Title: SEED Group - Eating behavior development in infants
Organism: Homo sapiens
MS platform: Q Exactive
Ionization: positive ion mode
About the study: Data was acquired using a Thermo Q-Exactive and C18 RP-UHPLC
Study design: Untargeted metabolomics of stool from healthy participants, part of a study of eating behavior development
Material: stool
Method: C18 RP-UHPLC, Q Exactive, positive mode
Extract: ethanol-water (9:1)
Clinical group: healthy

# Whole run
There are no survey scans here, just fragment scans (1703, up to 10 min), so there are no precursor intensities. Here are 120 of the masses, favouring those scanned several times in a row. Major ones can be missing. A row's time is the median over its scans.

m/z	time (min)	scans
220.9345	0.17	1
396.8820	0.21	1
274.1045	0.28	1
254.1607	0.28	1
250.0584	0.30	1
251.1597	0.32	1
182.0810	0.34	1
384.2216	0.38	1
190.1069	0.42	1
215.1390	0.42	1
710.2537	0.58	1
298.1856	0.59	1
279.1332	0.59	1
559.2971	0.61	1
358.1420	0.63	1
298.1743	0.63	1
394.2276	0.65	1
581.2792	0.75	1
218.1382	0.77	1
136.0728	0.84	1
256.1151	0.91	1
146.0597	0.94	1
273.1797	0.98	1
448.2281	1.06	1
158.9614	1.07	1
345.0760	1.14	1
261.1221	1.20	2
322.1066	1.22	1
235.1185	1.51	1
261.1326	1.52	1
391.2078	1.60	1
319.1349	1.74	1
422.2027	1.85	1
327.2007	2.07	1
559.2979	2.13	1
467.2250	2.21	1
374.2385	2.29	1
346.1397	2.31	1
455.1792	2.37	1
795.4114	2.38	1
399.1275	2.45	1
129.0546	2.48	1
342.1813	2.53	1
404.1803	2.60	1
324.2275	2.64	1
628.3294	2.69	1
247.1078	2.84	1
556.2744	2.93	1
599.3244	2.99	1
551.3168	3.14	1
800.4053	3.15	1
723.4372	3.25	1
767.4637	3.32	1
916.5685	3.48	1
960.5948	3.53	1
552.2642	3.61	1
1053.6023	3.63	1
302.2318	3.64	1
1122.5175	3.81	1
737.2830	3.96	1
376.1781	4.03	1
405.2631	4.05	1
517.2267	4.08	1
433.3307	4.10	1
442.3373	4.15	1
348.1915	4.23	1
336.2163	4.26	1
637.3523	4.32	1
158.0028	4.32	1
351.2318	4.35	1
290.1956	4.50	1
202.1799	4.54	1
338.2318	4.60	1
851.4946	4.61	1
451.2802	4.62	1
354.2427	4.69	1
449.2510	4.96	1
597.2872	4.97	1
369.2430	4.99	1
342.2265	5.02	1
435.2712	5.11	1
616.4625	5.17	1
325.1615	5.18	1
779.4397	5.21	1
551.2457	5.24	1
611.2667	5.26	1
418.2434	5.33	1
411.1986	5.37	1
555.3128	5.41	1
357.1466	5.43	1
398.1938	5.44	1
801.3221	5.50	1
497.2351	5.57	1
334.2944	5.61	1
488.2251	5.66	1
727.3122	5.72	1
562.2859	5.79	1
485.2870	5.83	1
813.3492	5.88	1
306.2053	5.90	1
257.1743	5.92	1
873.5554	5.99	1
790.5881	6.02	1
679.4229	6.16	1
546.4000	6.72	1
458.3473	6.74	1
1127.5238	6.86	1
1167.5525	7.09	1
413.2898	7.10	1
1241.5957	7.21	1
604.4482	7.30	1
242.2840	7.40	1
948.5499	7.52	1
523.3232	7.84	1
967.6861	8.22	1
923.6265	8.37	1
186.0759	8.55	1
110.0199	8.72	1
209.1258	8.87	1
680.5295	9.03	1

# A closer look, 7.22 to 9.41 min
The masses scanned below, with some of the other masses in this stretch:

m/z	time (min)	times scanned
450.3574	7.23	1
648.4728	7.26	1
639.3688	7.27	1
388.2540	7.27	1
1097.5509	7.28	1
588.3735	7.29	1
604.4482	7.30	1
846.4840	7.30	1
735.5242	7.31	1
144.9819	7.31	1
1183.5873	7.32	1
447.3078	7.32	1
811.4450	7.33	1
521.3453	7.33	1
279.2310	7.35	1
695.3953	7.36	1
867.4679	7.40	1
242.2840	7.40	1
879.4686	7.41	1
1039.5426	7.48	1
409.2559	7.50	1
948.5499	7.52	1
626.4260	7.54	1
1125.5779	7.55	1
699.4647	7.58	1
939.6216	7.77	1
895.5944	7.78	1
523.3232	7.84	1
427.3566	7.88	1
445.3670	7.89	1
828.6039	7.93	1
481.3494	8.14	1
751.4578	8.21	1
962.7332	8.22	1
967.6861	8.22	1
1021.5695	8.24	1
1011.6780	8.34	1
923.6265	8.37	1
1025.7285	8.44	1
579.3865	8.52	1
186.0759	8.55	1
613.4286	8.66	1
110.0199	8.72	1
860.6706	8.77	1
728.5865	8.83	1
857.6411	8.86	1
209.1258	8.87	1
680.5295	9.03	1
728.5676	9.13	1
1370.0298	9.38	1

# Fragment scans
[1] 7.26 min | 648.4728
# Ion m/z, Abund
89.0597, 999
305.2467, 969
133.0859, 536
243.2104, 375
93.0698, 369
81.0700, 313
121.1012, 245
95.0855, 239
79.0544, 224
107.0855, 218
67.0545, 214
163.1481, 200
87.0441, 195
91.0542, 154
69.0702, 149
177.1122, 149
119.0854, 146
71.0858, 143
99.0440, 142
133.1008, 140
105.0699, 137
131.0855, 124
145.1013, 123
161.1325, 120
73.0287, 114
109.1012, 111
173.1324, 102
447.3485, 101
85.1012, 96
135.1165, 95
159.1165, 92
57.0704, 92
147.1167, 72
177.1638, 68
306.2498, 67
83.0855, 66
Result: Low-mass fragments fit 173.1324 C13H17+, 163.1481 C12H19+, 161.1325 C12H17+, 159.1165 C12H15+, 147.1167 C11H15+, 145.1013 C11H13+, 135.1165 C10H15+, 131.0855 C10H11+, 121.1012 C9H13+, 119.0854 C9H11+, 109.1012 C8H13+, 107.0855 C8H11+, 105.0699 C8H9+, 99.0440 C5H7O2+, 95.0855 C7H11+, 93.0698 C7H9+, 91.0542 C7H7+, 89.0597 C4H9O2+, 87.0441 C4H7O2+, 85.1012 C6H13+, 83.0855 C6H11+, 81.0700 C6H9+, 79.0544 C6H7+, 73.0287 C3H5O2+, 71.0858 C5H11+, 69.0702 C5H9+, 67.0545 C5H7+, 57.0704 C4H9+. Possible markers: 91.0542 (benzyl or tropylium), 89.0597 (polyethylene glycol unit).

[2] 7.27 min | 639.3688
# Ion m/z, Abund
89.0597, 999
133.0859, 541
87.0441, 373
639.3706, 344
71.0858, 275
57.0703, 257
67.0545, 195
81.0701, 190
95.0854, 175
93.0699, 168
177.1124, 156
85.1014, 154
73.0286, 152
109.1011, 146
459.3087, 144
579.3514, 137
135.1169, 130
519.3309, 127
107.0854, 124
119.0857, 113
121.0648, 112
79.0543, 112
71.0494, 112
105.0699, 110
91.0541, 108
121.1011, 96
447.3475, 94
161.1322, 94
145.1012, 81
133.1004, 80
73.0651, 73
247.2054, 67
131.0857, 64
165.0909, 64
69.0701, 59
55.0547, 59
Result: Low-mass fragments fit 161.1322 C12H17+, 145.1012 C11H13+, 135.1169 C10H15+, 131.0857 C10H11+, 121.1011 C9H13+, 121.0648 C8H9O+, 119.0857 C9H11+, 109.1011 C8H13+, 107.0854 C8H11+, 105.0699 C8H9+, 95.0854 C7H11+, 93.0699 C7H9+, 91.0541 C7H7+, 89.0597 C4H9O2+, 87.0441 C4H7O2+, 85.1014 C6H13+, 81.0701 C6H9+, 79.0543 C6H7+, 73.0651 C4H9O+, 73.0286 C3H5O2+, 71.0858 C5H11+, 71.0494 C4H7O+, 69.0701 C5H9+, 67.0545 C5H7+, 57.0703 C4H9+, 55.0547 C4H7+. Possible markers: 89.0597 (polyethylene glycol unit). Ranked ion formulas (unconfirmed): C32H56NaO11+ 0.13.

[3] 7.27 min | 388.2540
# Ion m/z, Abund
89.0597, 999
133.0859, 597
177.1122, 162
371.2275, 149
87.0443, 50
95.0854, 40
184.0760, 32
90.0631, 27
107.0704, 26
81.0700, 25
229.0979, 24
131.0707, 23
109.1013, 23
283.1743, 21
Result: Likely Octaethylene glycol, OCCOCCOCCOCCOCCOCCOCCOCCO (C16H34O9, [M+NH4]+). Likely class: Organooxygen compounds.
Chance of each structure for C16H34O9 [M+NH4]+:
0.89 Octaethylene glycol, OCCOCCOCCOCCOCCOCCOCCOCCO
0.11 something else
Peak assignments:
87.0443: C4H7O2+
89.0597: C4H9O2+
95.0854: C7H11+
177.1122: C8H17O4+
371.2275: C16H35O9+ (loss of NH3)

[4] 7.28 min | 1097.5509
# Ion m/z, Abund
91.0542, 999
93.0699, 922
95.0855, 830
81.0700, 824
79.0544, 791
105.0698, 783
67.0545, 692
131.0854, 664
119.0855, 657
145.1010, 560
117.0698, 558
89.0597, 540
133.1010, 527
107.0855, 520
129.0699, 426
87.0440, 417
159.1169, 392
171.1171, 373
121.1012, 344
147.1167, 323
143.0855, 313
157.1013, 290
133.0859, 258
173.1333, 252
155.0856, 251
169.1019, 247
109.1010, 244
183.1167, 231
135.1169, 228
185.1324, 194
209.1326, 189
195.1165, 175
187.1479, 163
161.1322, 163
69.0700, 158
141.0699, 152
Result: Low-mass fragments fit 171.1171 C13H15+, 161.1322 C12H17+, 159.1169 C12H15+, 157.1013 C12H13+, 155.0856 C12H11+, 147.1167 C11H15+, 145.1010 C11H13+, 143.0855 C11H11+, 141.0699 C11H9+, 135.1169 C10H15+, 131.0854 C10H11+, 129.0699 C10H9+, 121.1012 C9H13+, 119.0855 C9H11+, 117.0698 C9H9+, 109.1010 C8H13+, 107.0855 C8H11+, 105.0698 C8H9+, 95.0855 C7H11+, 93.0699 C7H9+, 91.0542 C7H7+, 89.0597 C4H9O2+, 87.0440 C4H7O2+, 81.0700 C6H9+, 79.0544 C6H7+, 69.0700 C5H9+, 67.0545 C5H7+. Possible markers: 91.0542 (benzyl or tropylium), 89.0597 (polyethylene glycol unit).

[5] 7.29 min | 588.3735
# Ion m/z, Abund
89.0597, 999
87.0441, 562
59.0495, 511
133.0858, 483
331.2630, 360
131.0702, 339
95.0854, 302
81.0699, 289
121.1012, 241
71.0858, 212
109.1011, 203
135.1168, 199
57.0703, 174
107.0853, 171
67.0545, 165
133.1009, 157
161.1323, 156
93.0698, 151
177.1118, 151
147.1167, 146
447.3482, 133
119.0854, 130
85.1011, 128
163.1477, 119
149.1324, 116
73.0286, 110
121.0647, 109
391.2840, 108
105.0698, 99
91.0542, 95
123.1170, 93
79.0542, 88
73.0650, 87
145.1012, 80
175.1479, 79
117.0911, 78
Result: Ion formula probably C30H54NO10+.
Peak assignments:
57.0703: C4H9+
59.0495: C3H7O+
67.0545: C5H7+
71.0858: C5H11+
73.0286: C3H5O2+
73.0650: C4H9O+
79.0542: C6H7+
81.0699: C6H9+
85.1011: C6H13+
87.0441: C4H7O2+
89.0597: C4H9O2+
91.0542: C7H7+
93.0698: C7H9+
95.0854: C7H11+
105.0698: C8H9+
107.0853: C8H11+
109.1011: C8H13+
117.0911: C6H13O2+
119.0854: C9H11+
121.0647: C8H9O+
121.1012: C9H13+
123.1170: C9H15+
131.0702: C6H11O3+
135.1168: C10H15+
145.1012: C11H13+
147.1167: C11H15+
149.1324: C11H17+
161.1323: C12H17+
163.1477: C12H19+
175.1479: C13H19+
177.1118: C8H17O4+
331.2630: C22H35O2+
391.2840: C24H39O4+
447.3482: C28H47O4+

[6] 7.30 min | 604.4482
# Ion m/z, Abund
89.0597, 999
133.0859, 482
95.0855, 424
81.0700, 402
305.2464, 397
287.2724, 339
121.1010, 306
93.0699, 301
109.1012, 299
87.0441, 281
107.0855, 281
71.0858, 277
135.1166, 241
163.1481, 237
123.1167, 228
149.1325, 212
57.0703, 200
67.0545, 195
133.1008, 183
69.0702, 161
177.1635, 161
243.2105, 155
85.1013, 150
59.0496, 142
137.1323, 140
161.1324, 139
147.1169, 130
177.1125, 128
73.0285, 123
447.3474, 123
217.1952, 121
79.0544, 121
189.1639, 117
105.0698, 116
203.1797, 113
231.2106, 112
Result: Low-mass fragments fit 163.1481 C12H19+, 161.1324 C12H17+, 149.1325 C11H17+, 147.1169 C11H15+, 137.1323 C10H17+, 135.1166 C10H15+, 123.1167 C9H15+, 121.1010 C9H13+, 109.1012 C8H13+, 107.0855 C8H11+, 105.0698 C8H9+, 95.0855 C7H11+, 93.0699 C7H9+, 89.0597 C4H9O2+, 87.0441 C4H7O2+, 85.1013 C6H13+, 81.0700 C6H9+, 79.0544 C6H7+, 73.0285 C3H5O2+, 71.0858 C5H11+, 69.0702 C5H9+, 67.0545 C5H7+, 59.0496 C3H7O+, 57.0703 C4H9+. Possible markers: 89.0597 (polyethylene glycol unit).

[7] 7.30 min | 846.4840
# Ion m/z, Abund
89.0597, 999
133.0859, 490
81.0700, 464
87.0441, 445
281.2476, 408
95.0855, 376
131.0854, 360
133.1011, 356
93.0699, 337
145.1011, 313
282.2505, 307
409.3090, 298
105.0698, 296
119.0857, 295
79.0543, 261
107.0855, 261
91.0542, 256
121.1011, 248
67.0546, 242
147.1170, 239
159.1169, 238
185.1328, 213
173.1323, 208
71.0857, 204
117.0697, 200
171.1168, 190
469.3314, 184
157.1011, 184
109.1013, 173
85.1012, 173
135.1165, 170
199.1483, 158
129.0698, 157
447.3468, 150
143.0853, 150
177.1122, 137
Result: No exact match. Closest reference: Bayogenin-3-O-beta-D-Glucuronopyranoside-28-O-beta-D-glucopyranosyl ester, CC1(C)CCC2(C(=O)OC3OC(CO)C(O)C(O)C3O)CCC3(C)C(=CCC4C5(C)CC(O)C(OC6OC(C(=O)O)C(O)C(O)C6O)C(C)(CO)C5CCC43C)C2C1 ([M+NH4]+ 844.4689), shifted by +2.0157 (+H2). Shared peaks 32, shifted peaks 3. So [M+NH4]+ of C42H68O16. The scaffold is a hypothesis.
Peak assignments:
67.0546: C5H7+
71.0857: C5H11+
79.0543: C6H7+
81.0700: C6H9+
85.1012: C6H13+
87.0441: C4H7O2+
91.0542: C7H7+
93.0699: C7H9+
95.0855: C7H11+
105.0698: C8H9+
107.0855: C8H11+
109.1013: C8H13+
117.0697: C9H9+
119.0857: C9H11+
121.1011: C9H13+
129.0698: C10H9+
131.0854: C10H11+
135.1165: C10H15+
143.0853: C11H11+
145.1011: C11H13+
147.1170: C11H15+
157.1011: C12H13+
159.1169: C12H15+
171.1168: C13H15+
173.1323: C13H17+
185.1328: C14H17+
199.1483: C15H19+

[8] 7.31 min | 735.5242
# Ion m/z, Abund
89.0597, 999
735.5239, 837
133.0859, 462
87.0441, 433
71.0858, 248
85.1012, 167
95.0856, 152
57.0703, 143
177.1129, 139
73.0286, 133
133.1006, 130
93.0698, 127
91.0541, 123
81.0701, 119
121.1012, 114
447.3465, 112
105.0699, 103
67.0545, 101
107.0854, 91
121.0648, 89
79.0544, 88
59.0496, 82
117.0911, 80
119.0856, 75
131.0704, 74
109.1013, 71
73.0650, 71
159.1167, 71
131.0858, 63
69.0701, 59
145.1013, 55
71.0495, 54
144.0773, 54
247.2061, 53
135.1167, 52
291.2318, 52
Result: Ion formula probably C37H76NaO12+. Another ion of the same compound would help confirm this.
Peak assignments:
57.0703: C4H9+
59.0496: C3H7O+
67.0545: C5H7+
69.0701: C5H9+
71.0495: C4H7O+
71.0858: C5H11+
73.0286: C3H5O2+
73.0650: C4H9O+
79.0544: C6H7+
81.0701: C6H9+
85.1012: C6H13+
87.0441: C4H7O2+
89.0597: C4H9O2+
91.0541: C7H7+
93.0698: C7H9+
95.0856: C7H11+
105.0699: C8H9+
107.0854: C8H11+
109.1013: C8H13+
117.0911: C6H13O2+
119.0856: C9H11+
121.0648: C8H9O+
121.1012: C9H13+
131.0704: C6H11O3+
131.0858: C10H11+
135.1167: C10H15+
145.1013: C11H13+
159.1167: C12H15+
177.1129: C8H17O4+
247.2061: C17H27O+
291.2318: C19H31O2+
735.5239: precursor

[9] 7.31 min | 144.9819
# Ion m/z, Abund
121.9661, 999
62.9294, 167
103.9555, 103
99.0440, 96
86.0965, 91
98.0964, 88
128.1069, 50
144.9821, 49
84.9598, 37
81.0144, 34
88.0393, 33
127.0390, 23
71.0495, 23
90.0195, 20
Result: Reads as inorganic or metal-containing ion.

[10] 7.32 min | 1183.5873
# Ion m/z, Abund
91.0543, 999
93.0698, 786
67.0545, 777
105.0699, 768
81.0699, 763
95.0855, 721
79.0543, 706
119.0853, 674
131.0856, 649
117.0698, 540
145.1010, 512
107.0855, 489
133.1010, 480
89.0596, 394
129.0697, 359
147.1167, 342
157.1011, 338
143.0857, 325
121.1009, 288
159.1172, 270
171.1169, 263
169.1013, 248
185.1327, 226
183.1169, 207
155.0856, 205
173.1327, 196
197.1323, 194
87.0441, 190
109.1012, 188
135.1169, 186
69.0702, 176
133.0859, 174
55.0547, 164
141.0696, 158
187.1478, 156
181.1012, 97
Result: Low-mass fragments fit 173.1327 C13H17+, 171.1169 C13H15+, 169.1013 C13H13+, 159.1172 C12H15+, 157.1011 C12H13+, 155.0856 C12H11+, 147.1167 C11H15+, 145.1010 C11H13+, 143.0857 C11H11+, 141.0696 C11H9+, 135.1169 C10H15+, 131.0856 C10H11+, 129.0697 C10H9+, 121.1009 C9H13+, 119.0853 C9H11+, 117.0698 C9H9+, 109.1012 C8H13+, 107.0855 C8H11+, 105.0699 C8H9+, 95.0855 C7H11+, 93.0698 C7H9+, 91.0543 C7H7+, 89.0596 C4H9O2+, 87.0441 C4H7O2+, 81.0699 C6H9+, 79.0543 C6H7+, 69.0702 C5H9+, 67.0545 C5H7+, 55.0547 C4H7+. Possible markers: 91.0543 (benzyl or tropylium), 89.0596 (polyethylene glycol unit).

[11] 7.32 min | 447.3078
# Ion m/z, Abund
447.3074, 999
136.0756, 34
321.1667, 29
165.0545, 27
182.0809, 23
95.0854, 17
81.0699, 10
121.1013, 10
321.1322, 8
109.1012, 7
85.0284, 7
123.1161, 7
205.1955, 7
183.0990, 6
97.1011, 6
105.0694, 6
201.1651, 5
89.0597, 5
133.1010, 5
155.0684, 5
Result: Likely formula C25H44O5 ([M+Na]+, ion C25H44NaO5+). Another ion of the same compound would help confirm this.
Peak assignments:
81.0699: C6H9+
85.0284: C4H5O2+
95.0854: C7H11+
97.1011: C7H13+
105.0694: C8H9+
109.1012: C8H13+
121.1013: C9H13+
123.1161: C9H15+
155.0684: C6H12NaO3+
165.0545: C9H9O3+
183.0990: C8H16NaO3+
205.1955: C15H25+
321.1667: C16H26NaO5+
447.3074: precursor

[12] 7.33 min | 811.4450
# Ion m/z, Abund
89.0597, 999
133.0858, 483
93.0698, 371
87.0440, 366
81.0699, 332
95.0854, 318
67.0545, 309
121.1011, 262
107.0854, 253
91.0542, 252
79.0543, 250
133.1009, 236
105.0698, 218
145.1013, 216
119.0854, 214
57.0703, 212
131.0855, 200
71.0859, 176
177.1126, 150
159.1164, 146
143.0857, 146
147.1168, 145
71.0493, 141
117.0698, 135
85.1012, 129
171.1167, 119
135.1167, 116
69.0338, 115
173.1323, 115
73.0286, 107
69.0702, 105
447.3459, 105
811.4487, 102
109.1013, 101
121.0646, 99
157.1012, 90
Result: Elutes with scan 7, and the two masses fit one molecule, C42H68O16, as [M+NH4]+ there and [M+H-H2O]+ here. Without that clue: Low-mass fragments fit 173.1323 C13H17+, 171.1167 C13H15+, 159.1164 C12H15+, 157.1012 C12H13+, 147.1168 C11H15+, 145.1013 C11H13+, 143.0857 C11H11+, 135.1167 C10H15+, 131.0855 C10H11+, 121.1011 C9H13+, 121.0646 C8H9O+, 119.0854 C9H11+, 117.0698 C9H9+, 109.1013 C8H13+, 107.0854 C8H11+, 105.0698 C8H9+, 95.0854 C7H11+, 93.0698 C7H9+, 91.0542 C7H7+, 89.0597 C4H9O2+, 87.0440 C4H7O2+, 85.1012 C6H13+, 81.0699 C6H9+, 79.0543 C6H7+, 73.0286 C3H5O2+, 71.0859 C5H11+, 71.0493 C4H7O+, 69.0702 C5H9+, 69.0338 C4H5O+, 67.0545 C5H7+, 57.0703 C4H9+. Possible markers: 91.0542 (benzyl or tropylium), 89.0597 (polyethylene glycol unit). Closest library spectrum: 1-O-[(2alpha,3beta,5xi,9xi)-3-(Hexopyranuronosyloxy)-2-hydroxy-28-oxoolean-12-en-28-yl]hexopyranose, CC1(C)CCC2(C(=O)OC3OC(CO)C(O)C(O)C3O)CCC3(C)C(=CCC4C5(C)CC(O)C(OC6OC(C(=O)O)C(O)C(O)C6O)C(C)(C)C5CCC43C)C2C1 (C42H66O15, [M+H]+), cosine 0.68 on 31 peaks; too weak to name it.

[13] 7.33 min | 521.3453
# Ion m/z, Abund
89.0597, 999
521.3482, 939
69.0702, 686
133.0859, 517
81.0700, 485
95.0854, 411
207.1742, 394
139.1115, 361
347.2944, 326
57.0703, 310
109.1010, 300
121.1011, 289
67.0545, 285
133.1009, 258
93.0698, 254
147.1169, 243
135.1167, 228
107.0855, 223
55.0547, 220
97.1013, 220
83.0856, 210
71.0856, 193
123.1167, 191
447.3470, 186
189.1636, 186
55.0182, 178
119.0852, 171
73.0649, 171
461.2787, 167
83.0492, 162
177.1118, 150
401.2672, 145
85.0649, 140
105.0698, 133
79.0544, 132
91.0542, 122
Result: Low-mass fragments fit 147.1169 C11H15+, 139.1115 C9H15O+, 135.1167 C10H15+, 123.1167 C9H15+, 121.1011 C9H13+, 119.0852 C9H11+, 109.1010 C8H13+, 107.0855 C8H11+, 105.0698 C8H9+, 97.1013 C7H13+, 95.0854 C7H11+, 93.0698 C7H9+, 91.0542 C7H7+, 89.0597 C4H9O2+, 85.0649 C5H9O+, 83.0856 C6H11+, 83.0492 C5H7O+, 81.0700 C6H9+, 79.0544 C6H7+, 73.0649 C4H9O+, 71.0856 C5H11+, 69.0702 C5H9+, 67.0545 C5H7+, 57.0703 C4H9+, 55.0547 C4H7+, 55.0182 C3H3O+. Possible markers: 89.0597 (polyethylene glycol unit). Ranked ion formulas (unconfirmed): C30H49O7+ 0.33.

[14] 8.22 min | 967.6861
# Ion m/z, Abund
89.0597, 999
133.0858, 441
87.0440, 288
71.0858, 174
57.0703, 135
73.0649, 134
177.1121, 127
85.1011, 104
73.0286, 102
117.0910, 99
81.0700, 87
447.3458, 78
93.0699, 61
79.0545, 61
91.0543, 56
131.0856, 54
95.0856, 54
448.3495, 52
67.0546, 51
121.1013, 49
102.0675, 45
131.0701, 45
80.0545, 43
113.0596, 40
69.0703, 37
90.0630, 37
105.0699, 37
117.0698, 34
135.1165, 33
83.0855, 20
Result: Low-mass fragments fit 131.0856 C10H11+, 117.0910 C6H13O2+, 95.0856 C7H11+, 93.0699 C7H9+, 91.0543 C7H7+, 89.0597 C4H9O2+, 87.0440 C4H7O2+, 85.1011 C6H13+, 81.0700 C6H9+, 79.0545 C6H7+, 73.0649 C4H9O+, 73.0286 C3H5O2+, 71.0858 C5H11+, 67.0546 C5H7+, 57.0703 C4H9+. Possible markers: 89.0597 (polyethylene glycol unit).

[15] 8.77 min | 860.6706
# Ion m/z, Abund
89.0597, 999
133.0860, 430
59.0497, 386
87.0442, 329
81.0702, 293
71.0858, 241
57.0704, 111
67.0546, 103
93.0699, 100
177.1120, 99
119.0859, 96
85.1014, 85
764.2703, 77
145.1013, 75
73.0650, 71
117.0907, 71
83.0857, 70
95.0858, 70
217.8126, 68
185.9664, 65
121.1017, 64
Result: Ion formula probably C44H94NO14+.
Chance of each structure for C44H90O14 [M+NH4]+:
0.29 CCCCCCCCCCCCCCCCCCOCCOCCOCCOCCOCCOCCOCCOCCOCCOCCOCCOCCOCCO
0.71 something else
Peak assignments:
57.0704: C4H9+
59.0497: C3H7O+
67.0546: C5H7+
71.0858: C5H11+
73.0650: C4H9O+
81.0702: C6H9+
83.0857: C6H11+
85.1014: C6H13+
87.0442: C4H7O2+
89.0597: C4H9O2+
93.0699: C7H9+
95.0858: C7H11+
117.0907: C6H13O2+
119.0859: C9H11+
121.1017: C9H13+
145.1013: C11H13+
177.1120: C8H17O4+

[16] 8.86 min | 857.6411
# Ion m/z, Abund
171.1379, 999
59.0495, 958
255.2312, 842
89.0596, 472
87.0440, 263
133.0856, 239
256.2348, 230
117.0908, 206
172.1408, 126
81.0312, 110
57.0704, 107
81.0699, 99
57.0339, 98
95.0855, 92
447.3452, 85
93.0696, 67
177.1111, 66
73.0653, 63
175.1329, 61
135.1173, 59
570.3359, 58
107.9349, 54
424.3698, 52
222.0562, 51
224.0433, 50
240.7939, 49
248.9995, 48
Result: Likely formula C44H86O14 ([M+NH4]+, ion C44H90NO14+). The selected precursor is its M+1 isotope peak.

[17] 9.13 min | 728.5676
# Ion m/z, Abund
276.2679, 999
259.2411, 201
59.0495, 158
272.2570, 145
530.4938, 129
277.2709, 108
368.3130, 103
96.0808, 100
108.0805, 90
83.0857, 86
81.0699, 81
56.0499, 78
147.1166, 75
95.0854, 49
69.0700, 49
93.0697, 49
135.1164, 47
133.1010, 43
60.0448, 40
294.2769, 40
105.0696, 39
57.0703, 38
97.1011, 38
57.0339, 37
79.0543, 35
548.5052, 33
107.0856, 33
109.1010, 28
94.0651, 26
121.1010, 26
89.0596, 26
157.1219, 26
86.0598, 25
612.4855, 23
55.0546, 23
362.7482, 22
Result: Lipid HexCer 35:2;O3 (C41H77NO9, [M+H]+); chains and positions are not fixed.
Peak assignments:
56.0499: C3H6N+
59.0495: C3H7O+
60.0448: C2H6NO+
69.0700: C5H9+
81.0699: C6H9+
83.0857: C6H11+
93.0697: C7H9+
95.0854: C7H11+
96.0808: C6H10N+
108.0805: C7H10N+
135.1164: C10H15+
147.1166: C11H15+
259.2411: C19H31+
276.2679: C19H34N+
530.4938: C35H64NO2+

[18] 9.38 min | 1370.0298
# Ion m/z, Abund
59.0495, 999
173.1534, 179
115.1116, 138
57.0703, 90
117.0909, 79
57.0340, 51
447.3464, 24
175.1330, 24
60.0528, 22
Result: Low-mass fragments fit 173.1534 C10H21O2+, 117.0909 C6H13O2+, 115.1116 C7H15O+, 59.0495 C3H7O+, 57.0703 C4H9+, 57.0340 C3H5O+.

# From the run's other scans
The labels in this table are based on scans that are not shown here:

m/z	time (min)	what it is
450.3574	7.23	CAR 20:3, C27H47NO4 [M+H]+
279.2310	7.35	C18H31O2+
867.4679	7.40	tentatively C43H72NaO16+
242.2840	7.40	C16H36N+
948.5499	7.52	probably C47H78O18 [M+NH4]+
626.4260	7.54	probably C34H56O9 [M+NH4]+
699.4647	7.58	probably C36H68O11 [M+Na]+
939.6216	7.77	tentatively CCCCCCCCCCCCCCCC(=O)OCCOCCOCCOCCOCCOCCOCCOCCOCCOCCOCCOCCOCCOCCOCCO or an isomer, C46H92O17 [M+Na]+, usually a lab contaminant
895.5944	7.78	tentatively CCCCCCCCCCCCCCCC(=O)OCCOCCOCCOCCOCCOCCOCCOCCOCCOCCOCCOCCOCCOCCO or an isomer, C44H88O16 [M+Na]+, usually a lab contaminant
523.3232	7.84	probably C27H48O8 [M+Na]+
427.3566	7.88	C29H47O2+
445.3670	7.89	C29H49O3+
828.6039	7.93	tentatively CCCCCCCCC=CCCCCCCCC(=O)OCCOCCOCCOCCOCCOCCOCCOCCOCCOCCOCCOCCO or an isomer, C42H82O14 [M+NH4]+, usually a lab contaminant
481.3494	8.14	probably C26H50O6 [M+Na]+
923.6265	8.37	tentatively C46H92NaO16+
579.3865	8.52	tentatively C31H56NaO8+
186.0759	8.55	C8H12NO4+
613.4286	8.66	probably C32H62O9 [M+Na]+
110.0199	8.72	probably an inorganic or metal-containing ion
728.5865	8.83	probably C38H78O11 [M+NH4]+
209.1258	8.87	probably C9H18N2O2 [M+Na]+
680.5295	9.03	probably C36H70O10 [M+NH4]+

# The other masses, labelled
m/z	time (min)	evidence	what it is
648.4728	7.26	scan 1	not assigned
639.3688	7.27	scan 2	not assigned
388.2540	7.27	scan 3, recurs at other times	likely Octaethylene glycol, C16H34O9 [M+NH4]+, usually a lab contaminant (perhaps background, or a peak's tail)
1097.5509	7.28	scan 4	not assigned
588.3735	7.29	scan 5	tentatively C30H54NO10+
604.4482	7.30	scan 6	not assigned
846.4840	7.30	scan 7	probably C42H68O16 [M+NH4]+
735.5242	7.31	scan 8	tentatively C37H76NaO12+
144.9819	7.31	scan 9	probably an inorganic or metal-containing ion
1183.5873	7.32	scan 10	not assigned
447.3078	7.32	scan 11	probably C25H44O5 [M+Na]+
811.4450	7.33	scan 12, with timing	probably [M+H-H2O]+ of the molecule that gives 846.4840 (C42H68O16)
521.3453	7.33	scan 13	not assigned
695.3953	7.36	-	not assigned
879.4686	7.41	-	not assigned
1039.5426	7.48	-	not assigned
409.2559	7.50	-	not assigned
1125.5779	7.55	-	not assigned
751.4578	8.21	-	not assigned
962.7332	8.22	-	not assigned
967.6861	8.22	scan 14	not assigned
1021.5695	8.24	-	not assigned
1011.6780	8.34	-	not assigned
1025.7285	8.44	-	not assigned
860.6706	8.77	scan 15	tentatively C44H94NO14+
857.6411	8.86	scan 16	perhaps an isotope peak of C44H90NO14+
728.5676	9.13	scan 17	HexCer 35:2;O3, C41H77NO9 [M+H]+
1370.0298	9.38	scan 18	not assigned

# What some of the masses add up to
- At 7.30 min, 2 masses probably come from one molecule, C42H68O16: 846.4840 [M+NH4]+ and 811.4450 [M+H-H2O]+.